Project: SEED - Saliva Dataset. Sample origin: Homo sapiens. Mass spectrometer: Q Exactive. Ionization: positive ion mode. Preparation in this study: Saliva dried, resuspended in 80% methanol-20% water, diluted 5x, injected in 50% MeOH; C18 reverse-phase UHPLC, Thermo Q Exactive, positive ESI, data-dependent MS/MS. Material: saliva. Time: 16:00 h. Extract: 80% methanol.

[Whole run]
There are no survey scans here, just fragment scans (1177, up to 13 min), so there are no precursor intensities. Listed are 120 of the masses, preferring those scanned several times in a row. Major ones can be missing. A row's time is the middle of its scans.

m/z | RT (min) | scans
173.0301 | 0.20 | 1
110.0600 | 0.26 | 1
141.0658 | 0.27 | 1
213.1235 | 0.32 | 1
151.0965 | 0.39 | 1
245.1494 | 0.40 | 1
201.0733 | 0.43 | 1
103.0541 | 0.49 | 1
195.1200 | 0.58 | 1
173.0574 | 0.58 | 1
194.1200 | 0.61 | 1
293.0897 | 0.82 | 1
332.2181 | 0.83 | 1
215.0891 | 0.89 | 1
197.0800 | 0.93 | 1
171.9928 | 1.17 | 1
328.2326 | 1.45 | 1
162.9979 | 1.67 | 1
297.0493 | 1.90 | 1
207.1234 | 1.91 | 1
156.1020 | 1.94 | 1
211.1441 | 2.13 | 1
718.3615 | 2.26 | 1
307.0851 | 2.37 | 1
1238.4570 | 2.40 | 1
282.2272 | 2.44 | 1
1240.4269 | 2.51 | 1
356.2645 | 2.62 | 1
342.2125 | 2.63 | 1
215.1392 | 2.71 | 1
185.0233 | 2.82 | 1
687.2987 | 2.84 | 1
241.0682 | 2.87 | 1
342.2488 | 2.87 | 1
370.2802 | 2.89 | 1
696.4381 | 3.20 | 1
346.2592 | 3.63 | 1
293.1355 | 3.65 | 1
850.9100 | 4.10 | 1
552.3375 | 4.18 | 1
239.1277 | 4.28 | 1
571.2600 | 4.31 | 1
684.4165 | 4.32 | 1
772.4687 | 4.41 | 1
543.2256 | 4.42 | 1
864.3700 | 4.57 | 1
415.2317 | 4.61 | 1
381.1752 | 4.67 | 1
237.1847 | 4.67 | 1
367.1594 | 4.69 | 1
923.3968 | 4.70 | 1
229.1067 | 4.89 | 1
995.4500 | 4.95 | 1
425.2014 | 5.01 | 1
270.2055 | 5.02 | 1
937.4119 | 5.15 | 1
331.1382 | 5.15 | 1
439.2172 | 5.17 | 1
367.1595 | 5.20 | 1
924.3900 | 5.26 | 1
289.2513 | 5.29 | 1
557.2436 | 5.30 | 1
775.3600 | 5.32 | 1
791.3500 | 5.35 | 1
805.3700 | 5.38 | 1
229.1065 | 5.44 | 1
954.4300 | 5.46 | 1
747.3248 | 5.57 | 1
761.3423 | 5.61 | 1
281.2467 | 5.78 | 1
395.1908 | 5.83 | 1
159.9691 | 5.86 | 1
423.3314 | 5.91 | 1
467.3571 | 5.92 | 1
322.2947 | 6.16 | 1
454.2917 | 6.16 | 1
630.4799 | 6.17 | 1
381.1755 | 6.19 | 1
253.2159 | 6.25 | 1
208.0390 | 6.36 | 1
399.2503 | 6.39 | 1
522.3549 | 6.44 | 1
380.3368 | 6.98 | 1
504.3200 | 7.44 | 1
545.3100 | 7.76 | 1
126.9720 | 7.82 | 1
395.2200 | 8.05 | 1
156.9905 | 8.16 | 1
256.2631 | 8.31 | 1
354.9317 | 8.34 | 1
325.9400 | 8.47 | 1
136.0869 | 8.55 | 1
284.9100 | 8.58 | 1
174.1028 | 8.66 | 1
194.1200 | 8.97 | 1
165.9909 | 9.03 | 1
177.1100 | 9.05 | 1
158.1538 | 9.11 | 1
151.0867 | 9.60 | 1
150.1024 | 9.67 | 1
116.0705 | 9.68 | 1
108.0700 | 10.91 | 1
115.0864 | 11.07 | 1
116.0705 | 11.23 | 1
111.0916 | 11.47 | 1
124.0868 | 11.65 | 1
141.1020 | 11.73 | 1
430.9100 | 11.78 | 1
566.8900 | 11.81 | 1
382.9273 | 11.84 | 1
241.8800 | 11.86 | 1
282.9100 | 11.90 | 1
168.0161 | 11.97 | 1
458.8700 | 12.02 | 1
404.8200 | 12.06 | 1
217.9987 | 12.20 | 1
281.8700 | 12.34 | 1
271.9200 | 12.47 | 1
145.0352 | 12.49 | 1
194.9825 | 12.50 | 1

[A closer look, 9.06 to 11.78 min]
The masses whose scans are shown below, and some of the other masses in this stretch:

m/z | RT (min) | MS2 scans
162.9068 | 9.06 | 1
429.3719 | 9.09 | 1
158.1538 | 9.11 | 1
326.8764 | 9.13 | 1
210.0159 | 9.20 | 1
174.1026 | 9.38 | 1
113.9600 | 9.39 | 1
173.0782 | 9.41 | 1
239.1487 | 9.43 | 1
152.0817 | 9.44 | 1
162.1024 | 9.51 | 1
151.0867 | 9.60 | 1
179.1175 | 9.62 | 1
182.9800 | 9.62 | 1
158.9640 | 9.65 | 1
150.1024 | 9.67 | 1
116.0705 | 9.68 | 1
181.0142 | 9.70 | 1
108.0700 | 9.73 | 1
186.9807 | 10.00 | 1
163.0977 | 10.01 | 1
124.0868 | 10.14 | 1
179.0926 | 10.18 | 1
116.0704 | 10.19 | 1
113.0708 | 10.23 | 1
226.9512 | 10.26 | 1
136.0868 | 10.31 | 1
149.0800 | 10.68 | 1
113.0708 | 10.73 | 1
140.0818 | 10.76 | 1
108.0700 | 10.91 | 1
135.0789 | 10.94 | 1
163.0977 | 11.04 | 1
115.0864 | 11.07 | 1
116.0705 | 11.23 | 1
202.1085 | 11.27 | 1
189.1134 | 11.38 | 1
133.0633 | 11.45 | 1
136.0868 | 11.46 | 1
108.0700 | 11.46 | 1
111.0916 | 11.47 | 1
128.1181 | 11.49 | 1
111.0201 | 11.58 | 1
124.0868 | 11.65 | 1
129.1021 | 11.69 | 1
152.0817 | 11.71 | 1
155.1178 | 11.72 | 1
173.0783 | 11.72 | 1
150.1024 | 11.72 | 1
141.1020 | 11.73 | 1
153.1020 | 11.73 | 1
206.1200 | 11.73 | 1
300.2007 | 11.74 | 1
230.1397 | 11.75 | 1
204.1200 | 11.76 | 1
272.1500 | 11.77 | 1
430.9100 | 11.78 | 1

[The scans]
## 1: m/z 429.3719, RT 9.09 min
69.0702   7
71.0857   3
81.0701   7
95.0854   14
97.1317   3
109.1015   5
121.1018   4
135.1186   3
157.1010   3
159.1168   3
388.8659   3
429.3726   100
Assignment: Ion formula C29H49O2+; adduct and structure open. Estimated probability 0.96.
Peaks:
69.0702 C5H9+
71.0857 C5H11+
81.0701 C6H9+
95.0854 C7H11+
109.1015 C8H13+
121.1018 C9H13+
157.1010 C12H13+
159.1168 C12H15+
429.3726 C29H49O2+ precursor
Structure candidates for C29H48O2 [M+H]+, most likely first:
6alpha-hydroxystigmast-4-en-3-one, CCC(CCC(C)C1CCC2C3CC(O)C4=CC(=O)CCC4(C)C3CCC12C)C(C)C 20%
CCC(CCC(C)C1CCC2C3C(=O)C=C4CC(O)CCC4(C)C3CCC12C)C(C)C 15%
CCC(CCC(C)C1CCC2C3C(C=O)=C4CC(O)CCC4(C)C3CCC12C)C(C)C 7%
CCC1(C(C)C)OC1CC(C)C1CCC2C3CC=C4CC(O)CCC4(C)C3CCC12C 4%
CCC(CCC(C)C1CCC2C3CC=C4CC(O)CCC4(C)C3CCC12C)C1(C)CO1 4%
other 50%

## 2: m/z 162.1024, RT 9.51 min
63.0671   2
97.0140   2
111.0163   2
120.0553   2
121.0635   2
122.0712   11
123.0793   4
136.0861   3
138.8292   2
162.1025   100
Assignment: Likely formula C9H11N3 ([M+H]+, ion C9H12N3+). Estimated probability 0.93.
Peaks:
120.0553 C6H6N3+ loss of C3H6
121.0635 C6H7N3+•
122.0712 C6H8N3+ loss of C3H4
123.0793 C6H9N3+•
136.0861 C7H10N3+ loss of C2H2
162.1025 C9H12N3+ precursor

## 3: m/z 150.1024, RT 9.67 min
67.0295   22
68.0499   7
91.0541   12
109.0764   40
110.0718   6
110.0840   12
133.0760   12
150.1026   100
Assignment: Ion formula C8H12N3+; adduct and structure open. Estimated probability 1.00.
Peaks:
67.0295 C3H3N2+ loss of C5H9N
68.0499 C4H6N+ loss of C4H6N2
91.0541 C7H7+ loss of CH5N3
109.0764 C6H9N2+ loss of C2H3N
110.0718 C5H8N3+ loss of C3H4
133.0760 C8H9N2+ loss of NH3
150.1026 C8H12N3+ precursor

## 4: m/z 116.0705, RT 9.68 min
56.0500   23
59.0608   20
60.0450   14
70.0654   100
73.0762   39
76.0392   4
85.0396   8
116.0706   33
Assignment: Best structure, with high confidence: Proline, O=C(O)C1CCCN1 (C5H9NO2, [M+H]+). Estimated probability 0.92. Class: Carboxylic acids and derivatives.
Peaks:
56.0500 C3H6N+ loss of C2H4O2
60.0450 C2H6NO+ loss of C3H4O
70.0654 C4H8N+ pyrrolinium (proline/pyrrolidine immonium)
116.0706 C5H10NO2+ precursor
Structure candidates for C5H9NO2 [M+H]+, most likely first:
Proline, O=C(O)C1CCCN1 92%
other 8%

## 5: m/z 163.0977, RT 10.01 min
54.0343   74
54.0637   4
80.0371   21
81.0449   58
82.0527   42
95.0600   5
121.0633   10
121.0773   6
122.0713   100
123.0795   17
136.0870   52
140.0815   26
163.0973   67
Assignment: Ion formula C8H11N4+; adduct and structure open. Estimated probability 1.00.
Peaks:
54.0343 C3H4N+
80.0371 C4H4N2+•
81.0449 C4H5N2+ loss of C4H6N2
95.0600 C5H7N2+ loss of C3H4N2
121.0633 C6H7N3+•
122.0713 C6H8N3+ loss of C2H3N
123.0795 C6H9N3+•
136.0870 C7H10N3+ loss of HCN
163.0973 C8H11N4+ precursor

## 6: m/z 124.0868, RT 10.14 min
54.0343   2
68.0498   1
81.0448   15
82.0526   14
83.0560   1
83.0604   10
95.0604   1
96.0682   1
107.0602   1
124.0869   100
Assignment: Ion formula C6H10N3+; adduct and structure open. Estimated probability 1.00.
Peaks:
54.0343 C3H4N+ loss of C3H6N2
68.0498 C4H6N+ loss of C2H4N2
81.0448 C4H5N2+ loss of C2H5N
83.0604 C4H7N2+ loss of C2H3N
95.0604 C5H7N2+ loss of CH3N
107.0602 C6H7N2+ loss of NH3
124.0869 C6H10N3+ precursor

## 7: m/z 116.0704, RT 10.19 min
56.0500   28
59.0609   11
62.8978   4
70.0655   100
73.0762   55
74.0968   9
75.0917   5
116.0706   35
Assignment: Best structure, with high confidence: Proline, O=C(O)C1CCCN1 (C5H9NO2, [M+H]+). Estimated probability 0.92.
Peaks:
56.0500 C3H6N+ loss of C2H4O2
70.0655 C4H8N+ pyrrolinium (proline/pyrrolidine immonium)
116.0706 C5H10NO2+ precursor
Structure candidates for C5H9NO2 [M+H]+, most likely first:
Proline, O=C(O)C1CCCN1 92%
other 8%

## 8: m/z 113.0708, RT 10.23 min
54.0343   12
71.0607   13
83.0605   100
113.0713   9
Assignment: Likely formula C5H8N2O ([M+H]+, ion C5H9N2O+). Estimated probability 0.91.
Peaks:
54.0343 C3H4N+ loss of C2H5NO
71.0607 C3H7N2+ loss of C2H2O
83.0605 C4H7N2+ loss of CH2O
113.0713 C5H9N2O+ precursor

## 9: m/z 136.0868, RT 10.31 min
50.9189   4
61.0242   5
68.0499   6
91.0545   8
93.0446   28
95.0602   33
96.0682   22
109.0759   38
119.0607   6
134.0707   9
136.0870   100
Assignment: Ion formula C7H10N3+; adduct and structure open. Estimated probability 1.00.
Peaks:
68.0499 C4H6N+ loss of C3H4N2
93.0446 C5H5N2+ loss of C2H5N
95.0602 C5H7N2+ loss of C2H3N
109.0759 C6H9N2+ loss of HCN
119.0607 C7H7N2+ loss of NH3
136.0870 C7H10N3+ precursor

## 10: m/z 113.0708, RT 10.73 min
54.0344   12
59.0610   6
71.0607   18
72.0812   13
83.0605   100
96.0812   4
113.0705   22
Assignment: Likely formula C5H8N2O ([M+H]+, ion C5H9N2O+). Estimated probability 0.92.
Peaks:
54.0344 C3H4N+ loss of C2H5NO
59.0610 C2H7N2+ loss of C3H2O
71.0607 C3H7N2+ loss of C2H2O
83.0605 C4H7N2+ loss of CH2O
113.0705 C5H9N2O+ precursor

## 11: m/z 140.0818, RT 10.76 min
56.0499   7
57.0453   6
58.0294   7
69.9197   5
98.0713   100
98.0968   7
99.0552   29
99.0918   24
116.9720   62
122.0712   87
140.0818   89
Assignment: Likely formula C6H9N3O ([M+H]+, ion C6H10N3O+). Estimated probability 0.96. Class: Organonitrogen compounds.
Peaks:
56.0499 C3H6N+ loss of C3H4N2O
57.0453 C2H5N2+ loss of C4H5NO
58.0294 C2H4NO+ loss of C4H6N2
98.0713 C4H8N3+ loss of C2H2O
99.0552 C4H7N2O+ loss of C2H3N
122.0712 C6H8N3+ loss of H2O
140.0818 C6H10N3O+ precursor
Structure candidates, most likely first:
N-(1-methylpyrazol-4-yl)acetamide, CC(=O)Nc1cnn(C)c1 as [M+H]+ 7%
N-(3-methyl-1H-imidazol-3-ium-5-yl)acetamide, CC(=O)Nc1c[n+](C)c[nH]1 as [M+H]+ 4%
other 89%

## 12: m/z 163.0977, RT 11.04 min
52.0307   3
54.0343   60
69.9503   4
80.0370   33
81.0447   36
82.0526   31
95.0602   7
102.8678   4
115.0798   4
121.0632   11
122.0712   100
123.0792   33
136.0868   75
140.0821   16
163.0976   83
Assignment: Ion formula C8H11N4+; adduct and structure open. Estimated probability 1.00.
Peaks:
54.0343 C3H4N+
80.0370 C4H4N2+•
81.0447 C4H5N2+ loss of C4H6N2
95.0602 C5H7N2+ loss of C3H4N2
121.0632 C6H7N3+•
122.0712 C6H8N3+ loss of C2H3N
123.0792 C6H9N3+•
136.0868 C7H10N3+ loss of HCN
163.0976 C8H11N4+ precursor

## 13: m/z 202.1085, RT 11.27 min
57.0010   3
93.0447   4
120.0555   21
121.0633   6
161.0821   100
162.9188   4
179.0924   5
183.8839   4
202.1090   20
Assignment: Ion formula C10H12N5+; adduct and structure open. Estimated probability 1.00.
Peaks:
93.0447 C5H5N2+
120.0555 C6H6N3+ loss of C4H6N2
161.0821 C8H9N4+ loss of C2H3N
202.1090 C10H12N5+ precursor

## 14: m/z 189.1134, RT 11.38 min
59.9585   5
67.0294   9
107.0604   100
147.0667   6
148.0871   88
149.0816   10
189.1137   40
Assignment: Ion formula C10H13N4+; adduct and structure open. Estimated probability 0.99.
Peaks:
67.0294 C3H3N2+
107.0604 C6H7N2+ loss of C4H6N2
147.0667 C7H7N4+ loss of C3H6
148.0871 C8H10N3+ loss of C2H3N
149.0816 C7H9N4+ loss of C3H4
189.1137 C10H13N4+ precursor

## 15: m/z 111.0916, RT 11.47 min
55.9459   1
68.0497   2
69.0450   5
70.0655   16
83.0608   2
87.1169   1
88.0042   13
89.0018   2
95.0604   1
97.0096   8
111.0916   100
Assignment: Ion formula C6H11N2+; adduct and structure open. Estimated probability 1.00.
Peaks:
68.0497 C4H6N+ loss of C2H5N
69.0450 C3H5N2+ loss of C3H6
70.0655 C4H8N+ loss of C2H3N
83.0608 C4H7N2+ loss of C2H4
95.0604 C5H7N2+ loss of CH4
111.0916 C6H11N2+ precursor

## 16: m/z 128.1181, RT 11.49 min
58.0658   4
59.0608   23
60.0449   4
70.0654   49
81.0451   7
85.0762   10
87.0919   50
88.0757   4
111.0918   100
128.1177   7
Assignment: Ion formula C6H14N3+; adduct and structure open. Estimated probability 1.00.
Peaks:
59.0608 C2H7N2+ loss of C4H7N
70.0654 C4H8N+ loss of C2H6N2
85.0762 C4H9N2+ loss of C2H5N
87.0919 C4H11N2+ loss of C2H3N
111.0918 C6H11N2+ loss of NH3
128.1177 C6H14N3+ precursor

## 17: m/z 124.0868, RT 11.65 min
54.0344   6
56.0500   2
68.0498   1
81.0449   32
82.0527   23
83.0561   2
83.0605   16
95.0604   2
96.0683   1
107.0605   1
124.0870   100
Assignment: Ion formula C6H10N3+; adduct and structure open. Estimated probability 1.00.
Peaks:
54.0344 C3H4N+ loss of C3H6N2
56.0500 C3H6N+ loss of C3H4N2
68.0498 C4H6N+ loss of C2H4N2
81.0449 C4H5N2+ loss of C2H5N
83.0605 C4H7N2+ loss of C2H3N
95.0604 C5H7N2+ loss of CH3N
107.0605 C6H7N2+ loss of NH3
124.0870 C6H10N3+ precursor

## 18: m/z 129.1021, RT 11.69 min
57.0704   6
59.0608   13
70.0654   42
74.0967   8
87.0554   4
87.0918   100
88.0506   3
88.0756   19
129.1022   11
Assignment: Likely formula C6H12N2O ([M+H]+, ion C6H13N2O+). Estimated probability 0.97.
Peaks:
57.0704 C4H9+ loss of C2H4N2O
59.0608 C2H7N2+ loss of C4H6O
70.0654 C4H8N+ loss of C2H5NO
74.0967 C4H12N+ loss of C2HNO
87.0918 C4H11N2+ loss of C2H2O
88.0756 C4H10NO+ loss of C2H3N
129.1022 C6H13N2O+ precursor
Structure candidates for C6H12N2O [M+H]+, most likely first:
N-butanimidoylacetamide, CCCC(=N)NC(C)=O 11%
CCN=C(C)NC(C)=O (in silico) 3%
other 86%

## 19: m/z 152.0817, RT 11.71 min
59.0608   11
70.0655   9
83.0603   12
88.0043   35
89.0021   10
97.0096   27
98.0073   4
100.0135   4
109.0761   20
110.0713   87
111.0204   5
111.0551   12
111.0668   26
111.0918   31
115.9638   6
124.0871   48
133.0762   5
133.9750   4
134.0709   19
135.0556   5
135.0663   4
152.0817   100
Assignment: Ion formula C7H10N3O+; adduct and structure open. Estimated probability 1.00.
Peaks:
59.0608 C2H7N2+ loss of C5H3NO
70.0655 C4H8N+ loss of C3H2N2O
83.0603 C4H7N2+ loss of C3H3NO
109.0761 C6H9N2+ loss of HNCO
110.0713 C5H8N3+ loss of C2H2O
111.0551 C5H7N2O+ loss of C2H3N
124.0871 C6H10N3+ loss of CO
134.0709 C7H8N3+ loss of H2O
135.0556 C7H7N2O+ loss of NH3
152.0817 C7H10N3O+ precursor

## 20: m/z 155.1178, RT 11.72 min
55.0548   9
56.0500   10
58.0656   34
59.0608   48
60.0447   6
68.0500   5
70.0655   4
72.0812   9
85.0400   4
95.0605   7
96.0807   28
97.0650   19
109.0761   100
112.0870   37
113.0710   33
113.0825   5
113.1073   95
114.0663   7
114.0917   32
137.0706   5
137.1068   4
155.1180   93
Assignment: Ion formula C8H15N2O+; adduct and structure open. Estimated probability 0.99.
Peaks:
55.0548 C4H7+
56.0500 C3H6N+ loss of C5H9NO
58.0656 C3H8N+ loss of C5H7NO
59.0608 C2H7N2+ loss of C6H8O
60.0447 C2H6NO+ loss of C6H9N
68.0500 C4H6N+ loss of C4H9NO
70.0655 C4H8N+ loss of C4H7NO
72.0812 C4H10N+ loss of C4H5NO
95.0605 C5H7N2+ loss of C3H8O
96.0807 C6H10N+ loss of C2H5NO
97.0650 C6H9O+ loss of C2H6N2
109.0761 C6H9N2+ loss of C2H6O
113.0710 C5H9N2O+ loss of C3H6
113.1073 C6H13N2+ loss of C2H2O
114.0917 C6H12NO+ loss of C2H3N
137.1068 C8H13N2+ loss of H2O
155.1180 C8H15N2O+ precursor

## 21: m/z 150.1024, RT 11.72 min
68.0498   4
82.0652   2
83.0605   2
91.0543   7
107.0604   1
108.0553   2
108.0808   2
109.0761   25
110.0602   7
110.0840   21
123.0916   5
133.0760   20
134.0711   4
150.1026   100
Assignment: Ion formula C8H12N3+; adduct and structure open. Estimated probability 1.00.
Peaks:
68.0498 C4H6N+ loss of C4H6N2
82.0652 C5H8N+ loss of C3H4N2
83.0605 C4H7N2+ loss of C4H5N
91.0543 C7H7+ loss of CH5N3
107.0604 C6H7N2+ loss of C2H5N
108.0553 C5H6N3+ loss of C3H6
108.0808 C7H10N+ loss of CH2N2
109.0761 C6H9N2+ loss of C2H3N
123.0916 C7H11N2+ loss of HCN
133.0760 C8H9N2+ loss of NH3
134.0711 C7H8N3+ loss of CH4
150.1026 C8H12N3+ precursor

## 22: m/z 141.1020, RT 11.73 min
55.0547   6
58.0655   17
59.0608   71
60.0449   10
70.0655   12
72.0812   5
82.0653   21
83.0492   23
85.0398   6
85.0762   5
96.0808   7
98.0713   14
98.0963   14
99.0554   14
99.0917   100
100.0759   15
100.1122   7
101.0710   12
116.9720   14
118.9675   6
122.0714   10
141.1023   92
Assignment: Ion formula C7H13N2O+; adduct and structure open. Estimated probability 1.00.
Peaks:
55.0547 C4H7+ loss of C3H6N2O
58.0655 C3H8N+ loss of C4H5NO
59.0608 C2H7N2+ loss of C5H6O
60.0449 C2H6NO+ loss of C5H7N
70.0655 C4H8N+ loss of C3H5NO
72.0812 C4H10N+ loss of C3H3NO
82.0653 C5H8N+ loss of C2H5NO
83.0492 C5H7O+ loss of C2H6N2
85.0398 C3H5N2O+ loss of C4H8
85.0762 C4H9N2+ loss of C3H4O
96.0808 C6H10N+ loss of CH3NO
98.0963 C6H12N+ loss of HNCO
99.0554 C4H7N2O+ loss of C3H6
99.0917 C5H11N2+ loss of C2H2O
100.0759 C5H10NO+ loss of C2H3N
101.0710 C4H9N2O+ loss of C3H4
141.1023 C7H13N2O+ precursor

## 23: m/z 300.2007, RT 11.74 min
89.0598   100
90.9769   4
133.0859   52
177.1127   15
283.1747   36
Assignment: [M+NH4]+ of C12H26O7: Hexaethylene glycol, OCCOCCOCCOCCOCCOCCO, or an isomer much like it. Estimated probability 0.94.
Peaks:
89.0598 C4H9O2+
133.0859 C6H13O3+
283.1747 C12H27O7+ loss of NH3
Structure candidates for C12H26O7 [M+NH4]+, most likely first:
Hexaethylene glycol, OCCOCCOCCOCCOCCOCCO 47%
other 53%

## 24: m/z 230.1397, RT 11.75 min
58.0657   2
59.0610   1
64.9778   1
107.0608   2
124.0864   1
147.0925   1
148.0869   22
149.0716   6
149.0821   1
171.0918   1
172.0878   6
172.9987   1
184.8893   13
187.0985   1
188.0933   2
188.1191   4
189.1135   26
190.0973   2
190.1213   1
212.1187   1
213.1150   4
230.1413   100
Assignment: Ion formula C12H16N5+; adduct and structure open. Estimated probability 0.94.
Peaks:
58.0657 C3H8N+
59.0610 C2H7N2+
107.0608 C6H7N2+
124.0864 C6H10N3+
148.0869 C8H10N3+ loss of C4H6N2
149.0821 C7H9N4+ loss of C5H7N
172.0878 C10H10N3+ loss of C2H6N2
187.0985 C10H11N4+ loss of C2H5N
188.0933 C9H10N5+ loss of C3H6
188.1191 C11H14N3+ loss of CH2N2
189.1135 C10H13N4+ loss of C2H3N
230.1413 C12H16N5+ precursor

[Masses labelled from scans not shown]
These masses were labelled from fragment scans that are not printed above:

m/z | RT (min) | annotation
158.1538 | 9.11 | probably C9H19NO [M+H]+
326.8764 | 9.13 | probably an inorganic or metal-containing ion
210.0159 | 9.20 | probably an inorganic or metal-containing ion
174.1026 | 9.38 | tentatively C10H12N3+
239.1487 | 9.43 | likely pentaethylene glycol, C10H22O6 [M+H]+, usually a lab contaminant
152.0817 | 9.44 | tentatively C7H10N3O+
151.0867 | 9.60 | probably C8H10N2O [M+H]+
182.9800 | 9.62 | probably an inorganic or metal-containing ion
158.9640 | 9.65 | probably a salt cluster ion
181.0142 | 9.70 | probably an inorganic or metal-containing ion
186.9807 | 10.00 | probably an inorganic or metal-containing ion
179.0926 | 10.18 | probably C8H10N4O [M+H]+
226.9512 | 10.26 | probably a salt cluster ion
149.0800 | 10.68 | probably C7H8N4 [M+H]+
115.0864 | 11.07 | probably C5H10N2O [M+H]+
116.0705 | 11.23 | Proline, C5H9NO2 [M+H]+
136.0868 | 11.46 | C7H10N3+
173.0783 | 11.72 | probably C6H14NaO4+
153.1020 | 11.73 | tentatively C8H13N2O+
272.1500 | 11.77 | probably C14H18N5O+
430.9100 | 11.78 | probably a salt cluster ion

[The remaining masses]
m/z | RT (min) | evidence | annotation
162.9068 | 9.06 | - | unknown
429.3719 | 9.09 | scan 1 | C29H49O2+
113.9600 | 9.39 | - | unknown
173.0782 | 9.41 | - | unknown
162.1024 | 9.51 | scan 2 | probably C9H11N3 [M+H]+
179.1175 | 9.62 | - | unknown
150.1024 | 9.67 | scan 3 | C8H12N3+
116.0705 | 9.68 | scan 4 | Proline, C5H9NO2 [M+H]+
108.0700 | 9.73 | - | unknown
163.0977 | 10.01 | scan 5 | C8H11N4+
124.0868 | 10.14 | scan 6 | C6H10N3+
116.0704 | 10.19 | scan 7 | Proline, C5H9NO2 [M+H]+
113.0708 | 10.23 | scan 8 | probably C5H8N2O [M+H]+
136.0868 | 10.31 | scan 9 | C7H10N3+
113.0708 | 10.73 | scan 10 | probably C5H8N2O [M+H]+
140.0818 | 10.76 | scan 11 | probably C6H9N3O [M+H]+
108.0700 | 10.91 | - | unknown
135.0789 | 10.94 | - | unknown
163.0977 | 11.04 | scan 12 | C8H11N4+
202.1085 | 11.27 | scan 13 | C10H12N5+
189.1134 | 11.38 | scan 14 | C10H13N4+
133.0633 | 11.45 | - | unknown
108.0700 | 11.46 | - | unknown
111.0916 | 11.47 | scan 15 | C6H11N2+
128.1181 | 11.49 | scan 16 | C6H14N3+
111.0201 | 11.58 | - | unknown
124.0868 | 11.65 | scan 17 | C6H10N3+
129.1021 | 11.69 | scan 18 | probably C6H12N2O [M+H]+
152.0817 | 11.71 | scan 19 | C7H10N3O+
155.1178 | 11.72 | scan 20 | C8H15N2O+
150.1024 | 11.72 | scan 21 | C8H12N3+
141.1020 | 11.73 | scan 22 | C7H13N2O+
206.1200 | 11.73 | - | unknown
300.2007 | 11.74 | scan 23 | Hexaethylene glycol or an isomer, C12H26O7 [M+NH4]+, usually a lab contaminant
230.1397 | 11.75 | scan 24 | C12H16N5+
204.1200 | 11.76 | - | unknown